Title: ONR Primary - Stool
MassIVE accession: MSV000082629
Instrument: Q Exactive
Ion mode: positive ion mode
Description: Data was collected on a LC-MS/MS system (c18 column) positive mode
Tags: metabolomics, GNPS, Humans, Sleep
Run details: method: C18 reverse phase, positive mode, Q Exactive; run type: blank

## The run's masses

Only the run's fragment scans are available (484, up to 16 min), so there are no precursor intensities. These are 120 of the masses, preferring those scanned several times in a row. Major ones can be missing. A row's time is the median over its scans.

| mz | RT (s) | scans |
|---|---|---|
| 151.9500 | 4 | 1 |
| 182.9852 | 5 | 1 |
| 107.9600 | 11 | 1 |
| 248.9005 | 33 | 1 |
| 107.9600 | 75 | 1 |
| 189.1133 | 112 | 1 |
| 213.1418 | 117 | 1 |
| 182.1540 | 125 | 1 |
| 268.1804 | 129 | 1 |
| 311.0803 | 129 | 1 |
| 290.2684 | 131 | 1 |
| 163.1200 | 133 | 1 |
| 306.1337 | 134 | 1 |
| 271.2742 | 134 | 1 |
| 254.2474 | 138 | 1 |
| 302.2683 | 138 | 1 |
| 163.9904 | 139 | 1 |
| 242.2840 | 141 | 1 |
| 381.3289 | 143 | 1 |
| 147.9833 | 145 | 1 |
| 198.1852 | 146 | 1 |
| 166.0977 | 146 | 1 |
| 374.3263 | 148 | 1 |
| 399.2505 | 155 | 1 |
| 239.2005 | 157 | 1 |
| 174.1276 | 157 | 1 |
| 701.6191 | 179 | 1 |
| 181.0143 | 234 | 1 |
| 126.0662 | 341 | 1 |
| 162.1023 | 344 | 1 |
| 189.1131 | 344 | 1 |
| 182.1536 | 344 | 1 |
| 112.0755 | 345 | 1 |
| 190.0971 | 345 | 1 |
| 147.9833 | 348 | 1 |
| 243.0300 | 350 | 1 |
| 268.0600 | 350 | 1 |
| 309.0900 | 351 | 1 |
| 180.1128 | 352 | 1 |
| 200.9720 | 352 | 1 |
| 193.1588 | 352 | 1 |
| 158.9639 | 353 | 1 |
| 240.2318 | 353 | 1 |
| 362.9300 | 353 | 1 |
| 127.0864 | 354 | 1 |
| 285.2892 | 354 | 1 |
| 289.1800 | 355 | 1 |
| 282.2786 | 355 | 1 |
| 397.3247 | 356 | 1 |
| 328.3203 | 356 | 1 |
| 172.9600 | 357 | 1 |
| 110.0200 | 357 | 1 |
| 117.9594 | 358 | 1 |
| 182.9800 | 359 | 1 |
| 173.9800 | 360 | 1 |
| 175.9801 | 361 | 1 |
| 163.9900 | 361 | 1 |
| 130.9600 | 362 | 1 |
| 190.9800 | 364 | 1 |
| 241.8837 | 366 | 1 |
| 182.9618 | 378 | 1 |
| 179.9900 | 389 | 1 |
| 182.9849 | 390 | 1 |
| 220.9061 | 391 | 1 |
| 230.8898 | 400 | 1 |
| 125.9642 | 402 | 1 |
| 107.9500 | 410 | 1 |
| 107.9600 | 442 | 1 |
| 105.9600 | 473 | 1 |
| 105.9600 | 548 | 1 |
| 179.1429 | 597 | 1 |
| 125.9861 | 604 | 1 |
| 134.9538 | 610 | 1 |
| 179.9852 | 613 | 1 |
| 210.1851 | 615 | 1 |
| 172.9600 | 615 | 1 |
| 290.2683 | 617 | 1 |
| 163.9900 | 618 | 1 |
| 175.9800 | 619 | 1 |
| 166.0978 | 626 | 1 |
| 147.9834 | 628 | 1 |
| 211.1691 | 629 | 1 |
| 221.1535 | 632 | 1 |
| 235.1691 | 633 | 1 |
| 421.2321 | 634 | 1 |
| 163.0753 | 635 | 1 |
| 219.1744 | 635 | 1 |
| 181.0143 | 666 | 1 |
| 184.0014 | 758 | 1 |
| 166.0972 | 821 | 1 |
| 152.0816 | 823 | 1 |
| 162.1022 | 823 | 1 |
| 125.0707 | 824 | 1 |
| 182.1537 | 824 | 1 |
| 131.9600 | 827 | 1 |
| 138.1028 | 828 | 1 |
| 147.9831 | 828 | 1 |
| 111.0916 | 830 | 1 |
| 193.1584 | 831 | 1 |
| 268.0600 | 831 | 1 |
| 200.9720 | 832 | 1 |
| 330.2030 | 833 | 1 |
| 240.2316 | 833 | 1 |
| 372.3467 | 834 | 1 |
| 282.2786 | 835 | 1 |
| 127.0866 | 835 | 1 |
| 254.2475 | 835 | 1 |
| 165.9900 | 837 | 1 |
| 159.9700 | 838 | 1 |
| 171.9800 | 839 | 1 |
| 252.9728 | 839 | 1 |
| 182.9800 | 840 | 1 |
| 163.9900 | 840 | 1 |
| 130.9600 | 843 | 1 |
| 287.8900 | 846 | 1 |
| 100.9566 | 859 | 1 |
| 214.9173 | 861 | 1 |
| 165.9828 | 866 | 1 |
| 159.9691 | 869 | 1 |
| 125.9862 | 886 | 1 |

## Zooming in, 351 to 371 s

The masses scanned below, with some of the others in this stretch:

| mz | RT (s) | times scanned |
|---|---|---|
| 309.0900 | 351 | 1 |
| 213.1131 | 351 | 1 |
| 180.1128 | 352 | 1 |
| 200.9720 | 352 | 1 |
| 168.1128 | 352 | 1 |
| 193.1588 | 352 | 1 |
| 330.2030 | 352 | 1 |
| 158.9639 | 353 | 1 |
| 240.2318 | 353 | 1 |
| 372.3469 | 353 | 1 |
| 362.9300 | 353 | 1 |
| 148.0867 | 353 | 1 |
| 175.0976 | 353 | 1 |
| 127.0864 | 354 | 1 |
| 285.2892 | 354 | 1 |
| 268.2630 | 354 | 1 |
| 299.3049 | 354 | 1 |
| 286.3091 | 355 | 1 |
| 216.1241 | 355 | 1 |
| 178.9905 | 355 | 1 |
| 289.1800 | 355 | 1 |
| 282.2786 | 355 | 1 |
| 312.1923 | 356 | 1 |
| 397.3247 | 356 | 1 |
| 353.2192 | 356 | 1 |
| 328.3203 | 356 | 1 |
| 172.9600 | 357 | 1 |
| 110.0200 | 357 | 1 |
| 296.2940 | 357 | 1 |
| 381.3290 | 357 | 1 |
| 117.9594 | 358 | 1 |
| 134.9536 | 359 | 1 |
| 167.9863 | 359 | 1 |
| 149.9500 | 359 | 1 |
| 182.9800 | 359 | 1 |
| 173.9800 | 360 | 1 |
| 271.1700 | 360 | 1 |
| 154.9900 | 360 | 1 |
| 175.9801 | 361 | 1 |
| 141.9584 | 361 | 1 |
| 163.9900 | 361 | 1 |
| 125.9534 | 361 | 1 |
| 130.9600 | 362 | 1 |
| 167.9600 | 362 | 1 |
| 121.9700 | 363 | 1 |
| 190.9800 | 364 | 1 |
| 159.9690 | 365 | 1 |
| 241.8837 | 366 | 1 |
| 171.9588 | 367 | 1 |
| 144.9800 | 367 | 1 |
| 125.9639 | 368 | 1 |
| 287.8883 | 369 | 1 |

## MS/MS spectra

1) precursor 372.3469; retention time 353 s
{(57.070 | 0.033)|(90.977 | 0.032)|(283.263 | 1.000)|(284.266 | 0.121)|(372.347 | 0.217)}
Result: [M]+ of C22H46NO3; probably 2-hexadecanoyloxyethyl-(2-hydroxyethyl)-dimethylazanium, CCCCCCCCCCCCCCCC(=O)OCC[N+](C)(C)CCO or a near isomer.
Assigned peaks: 372.347 = C22H46NO3+ (precursor); 283.263 = C18H35O2+ (loss of C4H11NO)

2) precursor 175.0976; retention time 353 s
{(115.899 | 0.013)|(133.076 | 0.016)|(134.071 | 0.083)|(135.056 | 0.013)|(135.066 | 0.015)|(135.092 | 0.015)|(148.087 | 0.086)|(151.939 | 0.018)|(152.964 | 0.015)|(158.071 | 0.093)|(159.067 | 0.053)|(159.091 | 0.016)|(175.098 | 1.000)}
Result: Best ion formula, uncertain: C9H11N4+.
Assigned peaks: 175.098 = C9H11N4+ (precursor); 159.067 = C8H7N4+ (loss of CH4); 158.071 = C9H8N3+ (loss of NH3); 148.087 = C8H10N3+ (loss of HCN); 135.092 = C8H11N2+ (loss of CN2); 135.066 = C6H7N4+ (loss of C3H4); 134.071 = C7H8N3+ (loss of C2H3N); 133.076 = C8H9N2+ (loss of CH2N2)

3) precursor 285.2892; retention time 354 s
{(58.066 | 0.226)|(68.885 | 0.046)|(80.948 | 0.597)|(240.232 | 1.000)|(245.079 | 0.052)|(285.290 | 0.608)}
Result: Ion C17H37N2O+, likely [M+H]+ of C17H36N2O; structure open.
Assigned peaks: 285.290 = C17H37N2O+ (precursor); 240.232 = C15H30NO+ (loss of C2H7N); 58.066 = C3H8N+
Chance of each structure for C17H36N2O [M+H]+: N-[3-(Dimethylamino)propyl]dodecanamide, CCCCCCCCCCCC(=O)NCCCN(C)C, p=26%; N-[2-(dimethylamino)ethyl]tridecanamide, CCCCCCCCCCCCC(=O)NCCN(C)C, p=5%; N-[3-(ethylamino)propyl]dodecanamide, CCCCCCCCCCCC(=O)NCCCNCC, p=3%; not listed, p=66%

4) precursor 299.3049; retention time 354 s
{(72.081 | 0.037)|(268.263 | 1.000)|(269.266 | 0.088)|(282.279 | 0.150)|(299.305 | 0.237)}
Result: Tentatively N-[3-(methylamino)propyl]tetradecanamide, CCCCCCCCCCCCCC(=O)NCCCNC or a related isomer (C18H38N2O, [M+H]+).
Assigned peaks: 299.305 = C18H39N2O+ (precursor); 282.279 = C18H36NO+ (loss of NH3); 268.263 = C17H34NO+ (loss of CH5N)
Chance of each structure for C18H38N2O [M+H]+: N-[3-(methylamino)propyl]tetradecanamide, CCCCCCCCCCCCCC(=O)NCCCNC, p=38%; not listed, p=62%

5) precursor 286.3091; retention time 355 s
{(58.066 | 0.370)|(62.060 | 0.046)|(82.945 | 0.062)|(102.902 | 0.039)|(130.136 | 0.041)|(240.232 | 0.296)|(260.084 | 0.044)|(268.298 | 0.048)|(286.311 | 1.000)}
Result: Mass differences fit H2O to 268.298.

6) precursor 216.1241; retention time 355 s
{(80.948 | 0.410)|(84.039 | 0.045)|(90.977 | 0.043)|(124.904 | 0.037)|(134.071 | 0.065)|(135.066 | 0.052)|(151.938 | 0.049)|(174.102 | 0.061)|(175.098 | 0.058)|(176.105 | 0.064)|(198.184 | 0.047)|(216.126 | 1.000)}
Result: No confident match or formula.

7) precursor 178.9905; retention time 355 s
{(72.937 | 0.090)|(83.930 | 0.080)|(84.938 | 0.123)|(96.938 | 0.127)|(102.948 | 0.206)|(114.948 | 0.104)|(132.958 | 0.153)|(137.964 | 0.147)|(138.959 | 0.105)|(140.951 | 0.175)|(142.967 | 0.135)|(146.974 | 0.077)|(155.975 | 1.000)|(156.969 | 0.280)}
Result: Reads as inorganic or metal-containing ion.

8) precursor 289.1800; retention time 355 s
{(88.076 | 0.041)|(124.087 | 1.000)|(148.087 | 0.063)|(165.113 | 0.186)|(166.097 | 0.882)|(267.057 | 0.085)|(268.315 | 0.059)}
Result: No confident match or formula.

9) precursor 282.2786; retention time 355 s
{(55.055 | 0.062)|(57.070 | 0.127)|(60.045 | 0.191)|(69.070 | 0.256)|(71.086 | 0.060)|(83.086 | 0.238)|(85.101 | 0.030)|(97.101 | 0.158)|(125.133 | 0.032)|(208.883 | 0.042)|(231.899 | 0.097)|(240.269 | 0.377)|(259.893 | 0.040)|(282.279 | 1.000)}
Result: Comes out with scan 4, and together they fit one molecule, C18H38N2O, as [M+H]+ there and [M+H-NH3]+ here. That would make the ion C18H36NO+.
Assigned peaks: 282.279 = C18H36NO+ (precursor); 240.269 = C16H34N+ (loss of C2H2O); 125.133 = C9H17+ (loss of C9H19NO); 97.101 = C7H13+ (loss of C11H23NO); 85.101 = C6H13+ (loss of C12H23NO); 83.086 = C6H11+ (loss of C12H25NO); 71.086 = C5H11+; 69.070 = C5H9+; 60.045 = C2H6NO+; 57.070 = C4H9+; 55.055 = C4H7+
Chance of each structure: N-[(E)-hexadec-2-enyl]acetamide, CCCCCCCCCCCCCC=CCNC(C)=O as [M+H]+, p=27%; N-[(2S,3R)-3-hydroxyhexadecan-2-yl]acetamide, CCCCCCCCCCCCCC(O)C(C)NC(C)=O as [M+H-H2O]+, p=8%; not listed, p=65%

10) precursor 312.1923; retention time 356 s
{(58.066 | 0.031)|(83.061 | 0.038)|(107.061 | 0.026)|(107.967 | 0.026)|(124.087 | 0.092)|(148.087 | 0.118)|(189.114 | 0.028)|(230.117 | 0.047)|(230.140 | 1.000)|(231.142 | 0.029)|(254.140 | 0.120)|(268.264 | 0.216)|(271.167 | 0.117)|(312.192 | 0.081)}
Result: Best ion formula, uncertain: C16H22N7+. This ion alone may not settle the call.
Assigned peaks: 312.192 = C16H22N7+ (precursor); 271.167 = C14H19N6+ (loss of C2H3N); 254.140 = C14H16N5+ (loss of C2H6N2); 230.140 = C12H16N5+ (loss of C4H6N2); 148.087 = C8H10N3+ (loss of C8H12N4); 124.087 = C6H10N3+ (loss of C10H12N4)

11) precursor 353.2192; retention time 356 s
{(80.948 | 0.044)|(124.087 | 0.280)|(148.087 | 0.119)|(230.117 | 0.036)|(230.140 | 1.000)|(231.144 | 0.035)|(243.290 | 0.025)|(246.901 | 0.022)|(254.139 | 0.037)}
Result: No annotation.

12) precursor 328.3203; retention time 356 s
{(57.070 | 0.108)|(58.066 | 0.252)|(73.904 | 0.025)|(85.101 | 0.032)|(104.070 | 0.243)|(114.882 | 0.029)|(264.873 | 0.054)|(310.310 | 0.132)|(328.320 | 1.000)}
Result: Tentatively carboxymethyl-hexadecyl-dimethylazanium, CCCCCCCCCCCCCCCC[N+](C)(C)CC(=O)[O-] or a related isomer (C20H41NO2, [M+H]+). Class: Carboxylic acids and derivatives.
Assigned peaks: 328.320 = C20H42NO2+ (precursor); 310.310 = C20H40NO+ (loss of H2O); 104.070 = C4H10NO2+; 85.101 = C6H13+; 58.066 = C3H8N+; 57.070 = C4H9+
Chance of each structure for C20H41NO2 [M+H]+: carboxymethyl-hexadecyl-dimethylazanium, CCCCCCCCCCCCCCCC[N+](C)(C)CC(=O)[O-], p=46%; not listed, p=54%

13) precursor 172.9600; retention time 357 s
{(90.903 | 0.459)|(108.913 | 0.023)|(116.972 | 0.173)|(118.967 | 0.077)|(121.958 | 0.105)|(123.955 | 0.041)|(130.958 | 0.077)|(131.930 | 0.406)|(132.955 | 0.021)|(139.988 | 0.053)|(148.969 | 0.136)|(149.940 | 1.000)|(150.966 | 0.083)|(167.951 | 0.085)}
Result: Reads as inorganic or metal-containing ion.

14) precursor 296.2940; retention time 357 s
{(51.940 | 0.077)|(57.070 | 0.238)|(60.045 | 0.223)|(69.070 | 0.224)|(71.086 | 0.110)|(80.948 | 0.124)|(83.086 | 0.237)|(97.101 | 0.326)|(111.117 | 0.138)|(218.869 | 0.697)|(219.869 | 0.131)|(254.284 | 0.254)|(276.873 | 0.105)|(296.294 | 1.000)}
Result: Best ion formula, uncertain: C19H38NO+. The call may need more than this one scan.
Assigned peaks: 296.294 = C19H38NO+ (precursor); 254.284 = C17H36N+ (loss of C2H2O); 111.117 = C8H15+ (loss of C11H23NO); 97.101 = C7H13+ (loss of C12H25NO); 83.086 = C6H11+; 71.086 = C5H11+; 69.070 = C5H9+; 60.045 = C2H6NO+; 57.070 = C4H9+

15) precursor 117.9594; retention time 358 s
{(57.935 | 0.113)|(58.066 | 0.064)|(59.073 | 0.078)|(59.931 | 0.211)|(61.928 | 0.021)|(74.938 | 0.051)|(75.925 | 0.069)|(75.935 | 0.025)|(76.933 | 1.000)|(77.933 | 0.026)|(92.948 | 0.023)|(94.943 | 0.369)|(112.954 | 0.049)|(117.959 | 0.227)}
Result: Reads as inorganic or metal-containing ion.

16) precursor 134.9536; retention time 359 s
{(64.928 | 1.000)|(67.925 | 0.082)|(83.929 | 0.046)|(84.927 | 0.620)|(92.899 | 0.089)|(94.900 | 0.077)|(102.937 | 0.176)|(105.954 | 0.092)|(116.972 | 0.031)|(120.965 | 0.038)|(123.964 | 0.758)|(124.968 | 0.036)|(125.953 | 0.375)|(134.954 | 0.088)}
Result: Reads as inorganic or metal-containing ion.

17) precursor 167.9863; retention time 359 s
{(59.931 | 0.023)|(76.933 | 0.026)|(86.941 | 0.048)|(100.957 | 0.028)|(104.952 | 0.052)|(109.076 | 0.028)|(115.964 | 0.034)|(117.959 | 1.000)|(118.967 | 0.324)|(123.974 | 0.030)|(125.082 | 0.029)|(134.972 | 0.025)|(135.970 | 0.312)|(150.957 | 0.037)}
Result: Reads as inorganic or metal-containing ion.

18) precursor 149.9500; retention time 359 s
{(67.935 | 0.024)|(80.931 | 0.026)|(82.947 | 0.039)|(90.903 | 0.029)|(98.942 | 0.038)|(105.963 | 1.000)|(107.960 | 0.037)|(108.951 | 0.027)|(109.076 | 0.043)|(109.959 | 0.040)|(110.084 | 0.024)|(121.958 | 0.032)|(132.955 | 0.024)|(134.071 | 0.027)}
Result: Reads as inorganic or metal-containing ion.

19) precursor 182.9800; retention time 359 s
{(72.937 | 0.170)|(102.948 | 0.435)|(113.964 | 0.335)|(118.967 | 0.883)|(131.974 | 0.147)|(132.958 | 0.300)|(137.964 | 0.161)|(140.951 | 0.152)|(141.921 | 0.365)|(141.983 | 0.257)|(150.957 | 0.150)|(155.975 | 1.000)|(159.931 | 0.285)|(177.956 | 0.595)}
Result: Reads as inorganic or metal-containing ion.

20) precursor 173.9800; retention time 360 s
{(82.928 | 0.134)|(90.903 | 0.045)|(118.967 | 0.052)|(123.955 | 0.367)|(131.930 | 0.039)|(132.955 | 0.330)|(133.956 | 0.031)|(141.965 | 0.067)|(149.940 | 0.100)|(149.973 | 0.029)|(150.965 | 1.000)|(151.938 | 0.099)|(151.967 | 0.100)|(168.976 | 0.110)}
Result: Reads as inorganic or metal-containing ion.

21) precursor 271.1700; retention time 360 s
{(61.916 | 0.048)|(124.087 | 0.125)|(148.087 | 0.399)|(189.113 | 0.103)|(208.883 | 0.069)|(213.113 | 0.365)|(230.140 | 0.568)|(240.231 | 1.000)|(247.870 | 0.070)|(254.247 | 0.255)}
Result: Unknown.

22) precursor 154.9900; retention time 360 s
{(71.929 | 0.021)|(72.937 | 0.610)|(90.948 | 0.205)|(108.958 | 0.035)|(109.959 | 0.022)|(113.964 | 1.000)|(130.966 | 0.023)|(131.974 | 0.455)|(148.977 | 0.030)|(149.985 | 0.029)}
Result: Reads as inorganic or metal-containing ion.

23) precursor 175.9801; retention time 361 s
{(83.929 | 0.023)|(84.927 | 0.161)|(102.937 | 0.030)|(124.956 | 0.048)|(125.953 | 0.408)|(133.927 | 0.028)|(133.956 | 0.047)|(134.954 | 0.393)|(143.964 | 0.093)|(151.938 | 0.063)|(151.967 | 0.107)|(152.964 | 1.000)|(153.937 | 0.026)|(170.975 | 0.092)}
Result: Reads as inorganic or metal-containing ion.

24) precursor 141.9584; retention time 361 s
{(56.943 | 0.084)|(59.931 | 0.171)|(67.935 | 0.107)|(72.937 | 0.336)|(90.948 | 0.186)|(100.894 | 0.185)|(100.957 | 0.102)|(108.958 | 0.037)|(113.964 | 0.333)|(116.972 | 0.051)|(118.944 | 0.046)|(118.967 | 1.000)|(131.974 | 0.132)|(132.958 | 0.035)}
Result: Reads as inorganic or metal-containing ion.

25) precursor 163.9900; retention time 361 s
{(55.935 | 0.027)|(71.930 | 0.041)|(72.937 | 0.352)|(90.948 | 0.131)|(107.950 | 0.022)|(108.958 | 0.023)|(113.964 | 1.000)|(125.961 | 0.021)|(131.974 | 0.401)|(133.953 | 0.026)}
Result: Reads as inorganic or metal-containing ion.

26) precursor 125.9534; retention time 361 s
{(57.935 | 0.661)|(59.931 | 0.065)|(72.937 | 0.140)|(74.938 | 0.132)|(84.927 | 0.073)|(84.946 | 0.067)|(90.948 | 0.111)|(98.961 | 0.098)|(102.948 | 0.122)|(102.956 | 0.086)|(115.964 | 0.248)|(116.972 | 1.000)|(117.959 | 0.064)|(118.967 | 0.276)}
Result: Reads as inorganic or metal-containing ion.

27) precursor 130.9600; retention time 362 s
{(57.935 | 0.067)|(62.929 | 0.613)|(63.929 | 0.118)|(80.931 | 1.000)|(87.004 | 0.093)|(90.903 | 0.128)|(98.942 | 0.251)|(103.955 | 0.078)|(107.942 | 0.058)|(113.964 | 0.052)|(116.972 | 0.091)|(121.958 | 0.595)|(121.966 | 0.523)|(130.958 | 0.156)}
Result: Reads as inorganic or metal-containing ion.

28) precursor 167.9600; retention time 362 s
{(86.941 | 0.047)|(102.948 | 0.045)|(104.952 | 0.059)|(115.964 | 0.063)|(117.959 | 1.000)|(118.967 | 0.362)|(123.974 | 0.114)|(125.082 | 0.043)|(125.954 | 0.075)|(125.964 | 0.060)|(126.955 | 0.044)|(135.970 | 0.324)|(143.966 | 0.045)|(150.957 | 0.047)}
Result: Reads as inorganic or metal-containing ion.

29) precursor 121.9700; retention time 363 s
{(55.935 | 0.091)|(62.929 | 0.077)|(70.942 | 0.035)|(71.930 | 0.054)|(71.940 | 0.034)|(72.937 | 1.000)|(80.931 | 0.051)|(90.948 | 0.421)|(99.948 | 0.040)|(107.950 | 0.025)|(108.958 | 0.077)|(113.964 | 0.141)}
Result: Reads as inorganic or metal-containing ion.

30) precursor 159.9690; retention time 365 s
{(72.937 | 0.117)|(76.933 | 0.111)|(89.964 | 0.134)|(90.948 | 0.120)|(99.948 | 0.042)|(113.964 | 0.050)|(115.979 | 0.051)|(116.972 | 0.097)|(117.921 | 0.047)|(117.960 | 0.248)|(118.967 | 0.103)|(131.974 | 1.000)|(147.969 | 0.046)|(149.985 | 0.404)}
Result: Reads as inorganic or metal-containing ion.

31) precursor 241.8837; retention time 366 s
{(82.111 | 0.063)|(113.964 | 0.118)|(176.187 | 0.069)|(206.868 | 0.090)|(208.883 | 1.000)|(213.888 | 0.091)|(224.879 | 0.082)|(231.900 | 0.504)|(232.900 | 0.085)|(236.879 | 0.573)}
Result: Reads as inorganic or metal-containing ion.

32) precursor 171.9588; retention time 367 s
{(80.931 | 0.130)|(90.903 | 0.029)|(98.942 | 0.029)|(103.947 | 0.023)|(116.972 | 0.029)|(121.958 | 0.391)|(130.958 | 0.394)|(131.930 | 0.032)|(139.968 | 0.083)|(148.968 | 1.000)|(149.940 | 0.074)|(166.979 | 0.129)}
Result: Reads as inorganic or metal-containing ion.

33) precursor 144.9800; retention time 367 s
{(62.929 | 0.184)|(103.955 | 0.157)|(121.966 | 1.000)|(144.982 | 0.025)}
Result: Reads as inorganic or metal-containing ion. This scan alone may not settle the call.

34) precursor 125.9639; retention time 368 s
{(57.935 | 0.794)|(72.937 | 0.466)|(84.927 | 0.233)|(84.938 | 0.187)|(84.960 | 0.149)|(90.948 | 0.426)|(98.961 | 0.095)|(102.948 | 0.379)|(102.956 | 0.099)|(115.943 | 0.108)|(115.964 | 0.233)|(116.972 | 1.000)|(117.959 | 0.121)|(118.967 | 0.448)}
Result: Reads as inorganic or metal-containing ion.

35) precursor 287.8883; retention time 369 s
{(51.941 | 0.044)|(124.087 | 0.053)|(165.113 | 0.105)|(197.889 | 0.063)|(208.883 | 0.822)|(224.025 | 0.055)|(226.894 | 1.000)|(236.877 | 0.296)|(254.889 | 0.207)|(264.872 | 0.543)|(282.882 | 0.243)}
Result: Reads as inorganic or metal-containing ion.

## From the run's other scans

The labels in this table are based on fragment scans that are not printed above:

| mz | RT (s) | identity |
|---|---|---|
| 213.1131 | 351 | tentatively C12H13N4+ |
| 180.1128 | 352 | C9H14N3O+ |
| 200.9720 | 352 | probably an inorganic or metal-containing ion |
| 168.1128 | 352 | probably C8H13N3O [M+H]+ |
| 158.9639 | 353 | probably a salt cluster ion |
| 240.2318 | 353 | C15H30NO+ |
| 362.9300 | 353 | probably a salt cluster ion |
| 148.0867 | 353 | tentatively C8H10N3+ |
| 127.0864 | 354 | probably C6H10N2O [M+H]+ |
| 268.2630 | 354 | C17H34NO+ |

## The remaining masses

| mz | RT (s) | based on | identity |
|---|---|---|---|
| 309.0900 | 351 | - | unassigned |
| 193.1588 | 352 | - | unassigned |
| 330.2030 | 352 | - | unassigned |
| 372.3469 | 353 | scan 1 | likely 2-hexadecanoyloxyethyl-(2-hydroxyethyl)-dimethylazanium or an isomer, C22H46NO3 [M]+ |
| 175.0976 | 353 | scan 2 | tentatively C9H11N4+ |
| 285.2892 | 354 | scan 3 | probably C17H36N2O [M+H]+ |
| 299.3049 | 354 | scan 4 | tentatively N-[3-(methylamino)propyl]tetradecanamide or an isomer, C18H38N2O [M+H]+, usually a lab contaminant |
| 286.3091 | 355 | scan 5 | unassigned |
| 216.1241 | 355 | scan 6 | unassigned |
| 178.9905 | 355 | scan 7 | probably an inorganic or metal-containing ion |
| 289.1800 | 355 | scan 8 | unassigned |
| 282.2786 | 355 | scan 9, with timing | probably [M+H-NH3]+ of the molecule that gives 299.3049 (tentatively N-[3-(methylamino)propyl]tetradecanamide or an isomer), usually a lab contaminant |
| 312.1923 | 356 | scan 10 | tentatively C16H22N7+ |
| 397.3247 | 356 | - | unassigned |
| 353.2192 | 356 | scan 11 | unassigned |
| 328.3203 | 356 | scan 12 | tentatively carboxymethyl-hexadecyl-dimethylazanium or an isomer, C20H41NO2 [M+H]+, usually a lab contaminant |
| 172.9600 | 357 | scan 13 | probably an inorganic or metal-containing ion |
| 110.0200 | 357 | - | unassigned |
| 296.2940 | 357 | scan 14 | tentatively C19H38NO+ |
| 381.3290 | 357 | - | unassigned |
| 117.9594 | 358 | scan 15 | probably an inorganic or metal-containing ion |
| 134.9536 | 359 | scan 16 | probably an inorganic or metal-containing ion |
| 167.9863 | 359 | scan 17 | probably an inorganic or metal-containing ion |
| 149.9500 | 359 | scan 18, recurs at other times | probably an inorganic or metal-containing ion (perhaps background, or a peak's tail) |
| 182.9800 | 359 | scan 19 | probably an inorganic or metal-containing ion |
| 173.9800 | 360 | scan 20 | probably an inorganic or metal-containing ion |
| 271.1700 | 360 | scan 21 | unassigned |
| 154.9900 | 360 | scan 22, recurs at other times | probably an inorganic or metal-containing ion (perhaps background, or a peak's tail) |
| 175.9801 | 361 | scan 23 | probably an inorganic or metal-containing ion |
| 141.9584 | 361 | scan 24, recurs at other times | probably an inorganic or metal-containing ion (perhaps background, or a peak's tail) |
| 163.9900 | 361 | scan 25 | probably an inorganic or metal-containing ion |
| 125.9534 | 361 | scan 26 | probably an inorganic or metal-containing ion |
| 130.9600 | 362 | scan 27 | probably an inorganic or metal-containing ion |
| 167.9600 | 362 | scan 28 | probably an inorganic or metal-containing ion |
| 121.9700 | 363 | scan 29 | probably an inorganic or metal-containing ion |
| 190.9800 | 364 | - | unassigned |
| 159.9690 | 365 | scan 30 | probably an inorganic or metal-containing ion |
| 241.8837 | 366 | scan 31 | probably an inorganic or metal-containing ion |
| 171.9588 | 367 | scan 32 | probably an inorganic or metal-containing ion |
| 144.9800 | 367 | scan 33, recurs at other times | probably an inorganic or metal-containing ion (perhaps background, or a peak's tail) |
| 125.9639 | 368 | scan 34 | probably an inorganic or metal-containing ion |
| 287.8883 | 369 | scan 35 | probably an inorganic or metal-containing ion |

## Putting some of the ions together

- At 354 s, 2 masses probably come from one molecule, tentatively N-[3-(methylamino)propyl]tetradecanamide or an isomer (C18H38N2O), usually a lab contaminant: 299.3049 [M+H]+ and 282.2786 [M+H-NH3]+.